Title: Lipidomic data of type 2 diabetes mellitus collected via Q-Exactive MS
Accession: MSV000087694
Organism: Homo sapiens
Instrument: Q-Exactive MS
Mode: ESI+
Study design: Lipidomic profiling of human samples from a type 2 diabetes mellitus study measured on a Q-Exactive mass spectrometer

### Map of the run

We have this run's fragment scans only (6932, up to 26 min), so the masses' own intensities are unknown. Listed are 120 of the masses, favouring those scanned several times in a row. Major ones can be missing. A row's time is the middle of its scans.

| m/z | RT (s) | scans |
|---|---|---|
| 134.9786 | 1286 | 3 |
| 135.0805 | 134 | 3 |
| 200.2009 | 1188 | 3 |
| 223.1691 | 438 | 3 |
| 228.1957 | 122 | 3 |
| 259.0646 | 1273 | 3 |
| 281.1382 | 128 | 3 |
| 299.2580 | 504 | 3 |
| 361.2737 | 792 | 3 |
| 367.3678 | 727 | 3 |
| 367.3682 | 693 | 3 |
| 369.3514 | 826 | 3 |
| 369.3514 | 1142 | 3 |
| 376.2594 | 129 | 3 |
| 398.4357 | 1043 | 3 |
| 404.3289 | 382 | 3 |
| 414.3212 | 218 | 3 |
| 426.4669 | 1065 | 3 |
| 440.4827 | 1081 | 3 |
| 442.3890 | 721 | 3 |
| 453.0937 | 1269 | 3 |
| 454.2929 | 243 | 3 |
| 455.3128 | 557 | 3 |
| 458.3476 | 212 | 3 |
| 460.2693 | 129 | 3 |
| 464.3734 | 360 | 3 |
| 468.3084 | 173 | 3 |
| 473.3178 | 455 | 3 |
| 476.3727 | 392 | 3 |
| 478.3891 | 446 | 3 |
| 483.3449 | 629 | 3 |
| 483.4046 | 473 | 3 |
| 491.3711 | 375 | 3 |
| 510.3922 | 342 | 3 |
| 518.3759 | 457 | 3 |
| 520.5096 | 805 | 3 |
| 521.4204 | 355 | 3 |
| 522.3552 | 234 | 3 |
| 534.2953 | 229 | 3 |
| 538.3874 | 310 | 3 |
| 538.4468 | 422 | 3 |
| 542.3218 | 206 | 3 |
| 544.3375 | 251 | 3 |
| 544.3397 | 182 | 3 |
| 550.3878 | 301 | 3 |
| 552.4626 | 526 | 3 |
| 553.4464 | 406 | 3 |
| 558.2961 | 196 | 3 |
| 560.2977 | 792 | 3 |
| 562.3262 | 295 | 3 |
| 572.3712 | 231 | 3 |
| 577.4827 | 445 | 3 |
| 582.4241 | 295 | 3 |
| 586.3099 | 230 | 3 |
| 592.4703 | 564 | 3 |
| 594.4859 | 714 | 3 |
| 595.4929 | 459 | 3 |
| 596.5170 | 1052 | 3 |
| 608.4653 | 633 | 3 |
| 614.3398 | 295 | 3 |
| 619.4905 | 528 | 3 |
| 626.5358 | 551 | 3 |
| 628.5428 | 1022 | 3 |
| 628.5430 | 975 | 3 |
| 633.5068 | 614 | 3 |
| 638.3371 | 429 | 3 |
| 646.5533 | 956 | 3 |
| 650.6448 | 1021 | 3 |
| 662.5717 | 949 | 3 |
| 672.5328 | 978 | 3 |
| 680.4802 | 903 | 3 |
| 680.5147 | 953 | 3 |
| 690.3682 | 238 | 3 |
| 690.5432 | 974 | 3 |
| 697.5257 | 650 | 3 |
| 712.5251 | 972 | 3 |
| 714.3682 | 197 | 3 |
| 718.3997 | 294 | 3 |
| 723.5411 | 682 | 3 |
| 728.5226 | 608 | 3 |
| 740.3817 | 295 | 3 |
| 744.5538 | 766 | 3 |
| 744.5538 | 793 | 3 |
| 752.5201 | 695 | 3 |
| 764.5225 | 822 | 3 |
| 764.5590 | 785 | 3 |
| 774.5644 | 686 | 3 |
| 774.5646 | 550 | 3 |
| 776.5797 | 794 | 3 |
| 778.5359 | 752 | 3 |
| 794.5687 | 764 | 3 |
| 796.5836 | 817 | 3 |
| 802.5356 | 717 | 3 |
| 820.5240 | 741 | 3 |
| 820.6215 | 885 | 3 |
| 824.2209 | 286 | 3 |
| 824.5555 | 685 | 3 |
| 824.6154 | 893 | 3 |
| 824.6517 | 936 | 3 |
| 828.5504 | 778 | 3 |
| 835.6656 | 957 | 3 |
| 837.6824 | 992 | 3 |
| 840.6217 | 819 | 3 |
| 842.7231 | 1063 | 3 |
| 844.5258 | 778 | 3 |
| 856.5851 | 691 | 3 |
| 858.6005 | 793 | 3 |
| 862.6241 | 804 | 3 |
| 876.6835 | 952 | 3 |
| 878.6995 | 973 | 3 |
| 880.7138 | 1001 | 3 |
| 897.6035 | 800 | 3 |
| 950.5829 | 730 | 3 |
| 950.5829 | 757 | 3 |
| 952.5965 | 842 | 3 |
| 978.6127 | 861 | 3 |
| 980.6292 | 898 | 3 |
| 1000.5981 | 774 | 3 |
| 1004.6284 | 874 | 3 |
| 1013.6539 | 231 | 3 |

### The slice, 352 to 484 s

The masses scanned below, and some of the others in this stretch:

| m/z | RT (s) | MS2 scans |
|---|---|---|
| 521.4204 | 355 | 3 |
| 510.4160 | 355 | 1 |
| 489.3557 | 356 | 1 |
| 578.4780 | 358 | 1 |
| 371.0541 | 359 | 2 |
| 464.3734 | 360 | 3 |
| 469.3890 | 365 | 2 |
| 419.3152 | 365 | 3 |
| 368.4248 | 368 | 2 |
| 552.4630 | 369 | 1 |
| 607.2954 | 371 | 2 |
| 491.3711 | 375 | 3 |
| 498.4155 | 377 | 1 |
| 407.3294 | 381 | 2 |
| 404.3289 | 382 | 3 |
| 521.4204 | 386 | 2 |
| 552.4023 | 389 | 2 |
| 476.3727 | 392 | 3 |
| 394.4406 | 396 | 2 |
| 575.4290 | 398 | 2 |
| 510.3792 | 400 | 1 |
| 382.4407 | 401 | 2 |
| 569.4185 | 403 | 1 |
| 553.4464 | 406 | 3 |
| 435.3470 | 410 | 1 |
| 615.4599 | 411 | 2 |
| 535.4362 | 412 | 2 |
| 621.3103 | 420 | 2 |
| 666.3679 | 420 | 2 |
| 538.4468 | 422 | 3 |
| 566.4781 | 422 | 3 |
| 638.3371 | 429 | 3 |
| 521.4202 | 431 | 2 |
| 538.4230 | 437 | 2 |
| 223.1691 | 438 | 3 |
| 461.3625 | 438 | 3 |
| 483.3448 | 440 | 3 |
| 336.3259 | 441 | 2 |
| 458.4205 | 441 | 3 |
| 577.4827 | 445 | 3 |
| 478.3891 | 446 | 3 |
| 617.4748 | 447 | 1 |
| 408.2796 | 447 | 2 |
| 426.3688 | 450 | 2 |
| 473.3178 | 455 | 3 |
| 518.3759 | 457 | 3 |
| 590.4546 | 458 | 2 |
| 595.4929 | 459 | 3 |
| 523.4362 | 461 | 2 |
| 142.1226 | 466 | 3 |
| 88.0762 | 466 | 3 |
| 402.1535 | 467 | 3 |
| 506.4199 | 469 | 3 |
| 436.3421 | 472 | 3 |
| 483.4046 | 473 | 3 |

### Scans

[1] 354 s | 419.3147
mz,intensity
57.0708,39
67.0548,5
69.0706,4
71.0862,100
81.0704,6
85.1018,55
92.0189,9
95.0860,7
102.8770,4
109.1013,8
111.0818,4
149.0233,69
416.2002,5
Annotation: Ion C26H43O4+, likely [M+H]+ of C26H42O4; structure open. Confidence 0.96. Likely class: Benzene and substituted derivatives.
Annotated peaks: 149.0233: C8H5O3+; 111.0818: C7H11O+; 109.1013: C8H13+; 95.0860: C7H11+; 85.1018: C6H13+; 81.0704: C6H9+; 71.0862: C5H11+; 69.0706: C5H9+; 67.0548: C5H7+; 57.0708: C4H9+

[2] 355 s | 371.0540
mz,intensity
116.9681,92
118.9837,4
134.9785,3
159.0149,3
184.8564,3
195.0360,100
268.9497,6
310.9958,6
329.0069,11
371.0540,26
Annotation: Likely metal adduct ion. Confidence 0.78.

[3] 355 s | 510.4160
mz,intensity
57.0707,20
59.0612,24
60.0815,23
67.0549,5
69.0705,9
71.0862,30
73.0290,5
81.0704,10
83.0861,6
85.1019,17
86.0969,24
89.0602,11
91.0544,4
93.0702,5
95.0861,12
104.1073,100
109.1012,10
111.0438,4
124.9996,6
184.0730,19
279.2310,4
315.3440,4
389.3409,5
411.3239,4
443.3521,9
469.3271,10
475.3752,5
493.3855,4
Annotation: Tentative formulas, best first: C30H56NO5+, score 0.56. Under C30H56NO5+: fragment formulas: 443.3521 C29H47O3+, 111.0438 C6H7O2+, 109.1012 C8H13+, 104.1073 C5H14NO+, 95.0861 C7H11+, 93.0702 C7H9+, 86.0969 C5H12N+, 85.1019 C6H13+, 83.0861 C6H11+, 81.0704 C6H9+, 73.0290 C3H5O2+, 71.0862 C5H11+, 69.0705 C5H9+, 67.0549 C5H7+, 60.0815 C3H10N+, 57.0707 C4H9+.

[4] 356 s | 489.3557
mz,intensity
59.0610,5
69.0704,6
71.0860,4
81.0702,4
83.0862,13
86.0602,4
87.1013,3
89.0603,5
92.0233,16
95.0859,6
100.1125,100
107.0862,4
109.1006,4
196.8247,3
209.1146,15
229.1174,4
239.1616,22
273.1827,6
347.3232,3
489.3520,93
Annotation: Small ions: 100.1125 C6H14N+, 95.0859 C7H11+, 83.0862 C6H11+, 69.0704 C5H9+.

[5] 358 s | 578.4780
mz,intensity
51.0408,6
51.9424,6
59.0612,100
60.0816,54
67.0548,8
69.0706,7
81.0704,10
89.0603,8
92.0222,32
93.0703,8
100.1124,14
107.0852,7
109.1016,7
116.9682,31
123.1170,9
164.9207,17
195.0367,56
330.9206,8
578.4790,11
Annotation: Small ions: 123.1170 C9H15+, 109.1016 C8H13+, 100.1124 C6H14N+, 93.0703 C7H9+, 89.0603 C4H9O2+, 81.0704 C6H9+, 69.0706 C5H9+, 67.0548 C5H7+.

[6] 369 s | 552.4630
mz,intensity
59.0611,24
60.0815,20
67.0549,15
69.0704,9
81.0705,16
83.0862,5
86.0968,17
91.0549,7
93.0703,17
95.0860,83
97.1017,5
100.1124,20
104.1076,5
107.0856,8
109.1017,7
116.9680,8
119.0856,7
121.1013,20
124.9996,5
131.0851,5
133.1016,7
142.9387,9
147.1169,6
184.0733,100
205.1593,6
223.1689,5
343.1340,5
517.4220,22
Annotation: Small ions: 147.1169 C11H15+, 133.1016 C10H13+, 121.1013 C9H13+, 119.0856 C9H11+, 109.1017 C8H13+, 107.0856 C8H11+, 104.1076 C5H14NO+, 100.1124 C6H14N+, 97.1017 C7H13+, 95.0860 C7H11+, 93.0703 C7H9+, 91.0549 C7H7+, 86.0968 C5H12N+, 83.0862 C6H11+, 81.0705 C6H9+, 69.0704 C5H9+, 67.0549 C5H7+, 60.0815 C3H10N+, 59.0611 C2H7N2+.

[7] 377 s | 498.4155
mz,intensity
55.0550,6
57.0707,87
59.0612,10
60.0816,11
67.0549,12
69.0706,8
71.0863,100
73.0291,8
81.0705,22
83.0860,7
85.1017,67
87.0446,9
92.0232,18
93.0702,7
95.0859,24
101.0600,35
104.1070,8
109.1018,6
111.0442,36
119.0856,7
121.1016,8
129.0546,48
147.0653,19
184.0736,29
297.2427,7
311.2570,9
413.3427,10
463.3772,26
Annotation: Tentative composition C29H56NO5+.
Annotated peaks: 413.3427: C28H45O2+; 297.2427: C18H33O3+; 147.0653: C6H11O4+; 129.0546: C6H9O3+; 121.1016: C9H13+; 119.0856: C9H11+; 111.0442: C6H7O2+; 109.1018: C8H13+; 101.0600: C5H9O2+; 95.0859: C7H11+; 93.0702: C7H9+; 87.0446: C4H7O2+; 85.1017: C6H13+; 83.0860: C6H11+; 81.0705: C6H9+; 73.0291: C3H5O2+; 71.0863: C5H11+; 69.0706: C5H9+; 67.0549: C5H7+; 57.0707: C4H9+; 55.0550: C4H7+

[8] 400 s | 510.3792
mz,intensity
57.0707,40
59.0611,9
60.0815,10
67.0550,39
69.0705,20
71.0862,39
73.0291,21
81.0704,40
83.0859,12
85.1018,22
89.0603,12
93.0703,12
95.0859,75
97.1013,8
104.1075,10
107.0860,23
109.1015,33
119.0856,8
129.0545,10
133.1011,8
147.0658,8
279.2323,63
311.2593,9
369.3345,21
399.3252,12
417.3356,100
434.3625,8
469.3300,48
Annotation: Small ions: 147.0658 C6H11O4+, 119.0856 C9H11+, 109.1015 C8H13+, 107.0860 C8H11+, 104.1075 C5H14NO+, 97.1013 C7H13+, 95.0859 C7H11+, 93.0703 C7H9+, 89.0603 C4H9O2+, 85.1018 C6H13+, 83.0859 C6H11+, 81.0704 C6H9+, 73.0291 C3H5O2+, 71.0862 C5H11+, 69.0705 C5H9+, 67.0550 C5H7+, 60.0815 C3H10N+, 59.0611 C2H7N2+.

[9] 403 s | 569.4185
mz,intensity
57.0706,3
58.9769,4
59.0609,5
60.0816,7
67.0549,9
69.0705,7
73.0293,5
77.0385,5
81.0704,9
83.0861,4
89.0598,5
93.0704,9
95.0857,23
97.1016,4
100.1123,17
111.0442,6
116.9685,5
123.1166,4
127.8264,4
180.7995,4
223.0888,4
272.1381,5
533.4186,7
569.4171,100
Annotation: Small ions: 111.0442 C6H7O2+, 100.1123 C6H14N+, 97.1016 C7H13+, 95.0857 C7H11+, 93.0704 C7H9+, 89.0598 C4H9O2+, 83.0861 C6H11+, 81.0704 C6H9+, 77.0385 C6H5+, 69.0705 C5H9+, 67.0549 C5H7+, 59.0609 C2H7N2+, 57.0706 C4H9+. Often a marker: 89.0598 (polyethylene glycol unit); isomers are possible.

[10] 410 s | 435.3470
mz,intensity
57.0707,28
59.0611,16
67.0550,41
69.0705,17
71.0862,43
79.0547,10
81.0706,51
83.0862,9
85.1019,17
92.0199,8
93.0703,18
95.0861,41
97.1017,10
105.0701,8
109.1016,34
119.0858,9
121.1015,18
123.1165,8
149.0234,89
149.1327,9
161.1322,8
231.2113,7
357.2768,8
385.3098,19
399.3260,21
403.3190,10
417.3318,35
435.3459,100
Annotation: The ion is C27H47O4+. Confidence 1.00.
Annotated peaks: 435.3459: C27H47O4+ precursor; 399.3260: C27H43O2+; 231.2113: C17H27+; 161.1322: C12H17+; 149.1327: C11H17+; 149.0234: C8H5O3+; 123.1165: C9H15+; 121.1015: C9H13+; 119.0858: C9H11+; 109.1016: C8H13+; 105.0701: C8H9+; 97.1017: C7H13+; 95.0861: C7H11+; 93.0703: C7H9+; 85.1019: C6H13+; 83.0862: C6H11+; 81.0706: C6H9+; 79.0547: C6H7+; 71.0862: C5H11+; 69.0705: C5H9+; 67.0550: C5H7+; 57.0707: C4H9+

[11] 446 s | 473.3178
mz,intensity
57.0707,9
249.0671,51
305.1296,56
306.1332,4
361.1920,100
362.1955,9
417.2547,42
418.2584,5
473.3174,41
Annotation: Ion C29H46O3P+, likely [M+H]+ of C29H45O3P; structure open.

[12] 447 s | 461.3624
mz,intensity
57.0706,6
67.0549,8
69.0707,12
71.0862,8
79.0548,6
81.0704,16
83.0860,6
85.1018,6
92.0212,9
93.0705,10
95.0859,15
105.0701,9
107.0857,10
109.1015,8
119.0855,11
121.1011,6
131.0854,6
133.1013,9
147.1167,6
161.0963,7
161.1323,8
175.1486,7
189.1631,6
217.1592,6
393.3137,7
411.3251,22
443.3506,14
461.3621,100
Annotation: The ion is C29H49O4+. Confidence 0.98.
Annotated peaks: 461.3621: C29H49O4+ precursor; 217.1592: C15H21O+; 175.1486: C13H19+; 161.1323: C12H17+; 161.0963: C11H13O+; 147.1167: C11H15+; 133.1013: C10H13+; 131.0854: C10H11+; 121.1011: C9H13+; 119.0855: C9H11+; 109.1015: C8H13+; 107.0857: C8H11+; 105.0701: C8H9+; 95.0859: C7H11+; 93.0705: C7H9+; 85.1018: C6H13+; 83.0860: C6H11+; 81.0704: C6H9+; 79.0548: C6H7+; 71.0862: C5H11+; 69.0707: C5H9+; 67.0549: C5H7+; 57.0706: C4H9+

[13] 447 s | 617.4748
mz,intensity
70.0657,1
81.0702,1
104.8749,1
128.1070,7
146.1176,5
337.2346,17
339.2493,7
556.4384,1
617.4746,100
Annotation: Tentative composition C36H66NaO6+. This scan alone may not settle the call.

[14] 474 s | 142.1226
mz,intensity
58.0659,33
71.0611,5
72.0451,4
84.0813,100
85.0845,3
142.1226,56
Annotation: Ion C8H16NO+, likely [M+H]+ of C8H15NO; structure open. Confidence 0.72.
Annotated peaks: 142.1226: C8H16NO+ precursor; 84.0813: C5H10N+; 72.0451: C3H6NO+; 58.0659: C3H8N+

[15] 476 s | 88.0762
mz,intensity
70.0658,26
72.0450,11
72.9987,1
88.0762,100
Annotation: Ion C4H10NO+, likely [M+H]+ of C4H9NO; structure open. Confidence 0.83.
Annotated peaks: 88.0762: C4H10NO+ precursor; 72.0450: C3H6NO+; 70.0658: C4H8N+

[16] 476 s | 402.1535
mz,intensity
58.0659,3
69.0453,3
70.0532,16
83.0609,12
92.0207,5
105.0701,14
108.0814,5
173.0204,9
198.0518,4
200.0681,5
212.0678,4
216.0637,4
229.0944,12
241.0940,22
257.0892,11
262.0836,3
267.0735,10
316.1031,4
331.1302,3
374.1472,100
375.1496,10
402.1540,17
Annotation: Small ions: 108.0814 C7H10N+, 105.0701 C8H9+, 83.0609 C4H7N2+. Tentative formulas, best first: C15H22ClN9NaO+, score 0.39.

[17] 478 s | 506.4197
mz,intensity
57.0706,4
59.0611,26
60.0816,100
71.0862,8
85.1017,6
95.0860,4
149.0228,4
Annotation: Tentatively the lipid CAR 22:0 (C29H57NO4, [M+Na]+). This ion alone may not settle the call. Confidence 0.53.
Annotated peaks: 85.1017: C6H13+; 71.0862: C5H11+; 60.0816: C3H10N+; 57.0706: C4H9+

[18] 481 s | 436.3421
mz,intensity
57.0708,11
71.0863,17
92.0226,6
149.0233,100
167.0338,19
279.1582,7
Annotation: Ion C26H46NO4+, likely [M+NH4]+ of C26H42O4; structure open. Confidence 0.90. Likely class: Benzene and substituted derivatives.
Annotated peaks: 167.0338: C8H7O4+; 149.0233: C8H5O3+; 71.0863: C5H11+; 57.0708: C4H9+
Candidates for C26H42O4 [M+NH4]+, with the chance of each: Dinonyl phthalate, CCCCCCCCCOC(=O)c1ccccc1C(=O)OCCCCCCCCC 0.11; Octyl decyl phthalate, CCCCCCCCCCOC(=O)c1ccccc1C(=O)OCCCCCCCC 0.05; 1-O-heptyl 2-O-undecyl benzene-1,2-dicarboxylate, CCCCCCCCCCCOC(=O)c1ccccc1C(=O)OCCCCCCC 0.04; bis(2-ethylheptyl) benzene-1,2-dicarboxylate, CCCCCC(CC)COC(=O)c1ccccc1C(=O)OCC(CC)CCCCC 0.03; not listed 0.77

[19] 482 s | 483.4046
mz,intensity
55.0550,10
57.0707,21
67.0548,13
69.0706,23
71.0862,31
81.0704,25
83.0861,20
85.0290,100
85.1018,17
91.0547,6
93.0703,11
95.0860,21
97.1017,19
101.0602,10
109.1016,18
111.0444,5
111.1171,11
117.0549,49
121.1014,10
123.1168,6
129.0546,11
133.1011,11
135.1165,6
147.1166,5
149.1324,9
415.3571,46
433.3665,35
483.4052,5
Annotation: Best formula C29H54O5 as [M+H]+; not identified further.
Annotated peaks: 483.4052: C29H55O5+ precursor; 415.3571: C28H47O2+; 149.1324: C11H17+; 147.1166: C11H15+; 135.1165: C10H15+; 133.1011: C10H13+; 129.0546: C6H9O3+; 123.1168: C9H15+; 121.1014: C9H13+; 117.0549: C5H9O3+; 111.1171: C8H15+; 111.0444: C6H7O2+; 109.1016: C8H13+; 101.0602: C5H9O2+; 97.1017: C7H13+; 95.0860: C7H11+; 93.0703: C7H9+; 91.0547: C7H7+; 85.1018: C6H13+; 85.0290: C4H5O2+; 83.0861: C6H11+; 81.0704: C6H9+; 71.0862: C5H11+; 69.0706: C5H9+; 67.0548: C5H7+; 57.0707: C4H9+; 55.0550: C4H7+

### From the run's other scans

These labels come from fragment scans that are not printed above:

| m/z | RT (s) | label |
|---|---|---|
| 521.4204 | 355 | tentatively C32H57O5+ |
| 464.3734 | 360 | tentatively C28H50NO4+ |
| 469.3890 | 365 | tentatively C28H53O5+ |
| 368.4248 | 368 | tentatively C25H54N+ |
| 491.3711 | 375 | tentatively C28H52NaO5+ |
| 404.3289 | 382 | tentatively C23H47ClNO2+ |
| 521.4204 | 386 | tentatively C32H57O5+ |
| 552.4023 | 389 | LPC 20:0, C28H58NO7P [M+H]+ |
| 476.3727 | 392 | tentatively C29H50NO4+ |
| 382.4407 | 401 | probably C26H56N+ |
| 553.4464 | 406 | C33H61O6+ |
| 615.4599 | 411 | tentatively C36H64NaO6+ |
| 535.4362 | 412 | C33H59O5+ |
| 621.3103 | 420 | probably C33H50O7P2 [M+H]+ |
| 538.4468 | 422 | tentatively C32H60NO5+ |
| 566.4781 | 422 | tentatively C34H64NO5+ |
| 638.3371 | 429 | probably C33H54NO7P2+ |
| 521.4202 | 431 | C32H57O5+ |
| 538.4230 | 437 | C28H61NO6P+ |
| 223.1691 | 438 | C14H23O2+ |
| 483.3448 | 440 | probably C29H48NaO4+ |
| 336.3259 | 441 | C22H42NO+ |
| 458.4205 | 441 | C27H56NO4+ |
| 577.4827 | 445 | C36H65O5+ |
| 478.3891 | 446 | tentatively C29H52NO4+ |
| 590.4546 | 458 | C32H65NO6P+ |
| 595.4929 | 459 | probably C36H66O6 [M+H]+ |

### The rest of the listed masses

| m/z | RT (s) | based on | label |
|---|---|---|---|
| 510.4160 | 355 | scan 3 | unassigned |
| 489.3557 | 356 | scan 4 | unassigned |
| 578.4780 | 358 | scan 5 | unassigned |
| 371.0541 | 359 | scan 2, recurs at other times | probably a metal adduct ion (perhaps background, or a peak's tail) |
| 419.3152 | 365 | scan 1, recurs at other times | probably C26H42O4 [M+H]+ (perhaps background, or a peak's tail) |
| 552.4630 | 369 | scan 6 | unassigned |
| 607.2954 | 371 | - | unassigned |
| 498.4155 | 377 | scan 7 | tentatively C29H56NO5+ |
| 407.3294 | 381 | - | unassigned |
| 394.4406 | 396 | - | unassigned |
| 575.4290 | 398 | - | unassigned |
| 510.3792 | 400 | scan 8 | unassigned |
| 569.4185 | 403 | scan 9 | unassigned |
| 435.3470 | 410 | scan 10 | C27H47O4+ |
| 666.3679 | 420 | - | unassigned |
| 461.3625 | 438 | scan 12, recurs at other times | C29H49O4+ (perhaps background, or a peak's tail) |
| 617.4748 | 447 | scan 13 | tentatively C36H66NaO6+ |
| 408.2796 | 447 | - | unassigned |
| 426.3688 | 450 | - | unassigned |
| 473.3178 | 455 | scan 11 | probably C29H45O3P [M+H]+ |
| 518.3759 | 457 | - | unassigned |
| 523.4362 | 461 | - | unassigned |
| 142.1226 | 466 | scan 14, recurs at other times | probably C8H15NO [M+H]+ (perhaps background, or a peak's tail) |
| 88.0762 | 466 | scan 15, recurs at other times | probably C4H9NO [M+H]+ (perhaps background, or a peak's tail) |
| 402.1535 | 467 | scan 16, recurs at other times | unassigned (perhaps background, or a peak's tail) |
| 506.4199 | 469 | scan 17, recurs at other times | tentatively CAR 22:0, C29H57NO4 [M+Na]+ (perhaps background, or a peak's tail) |
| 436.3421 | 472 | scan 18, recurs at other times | probably C26H42O4 [M+NH4]+ (perhaps background, or a peak's tail) |
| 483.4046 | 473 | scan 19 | probably C29H54O5 [M+H]+ |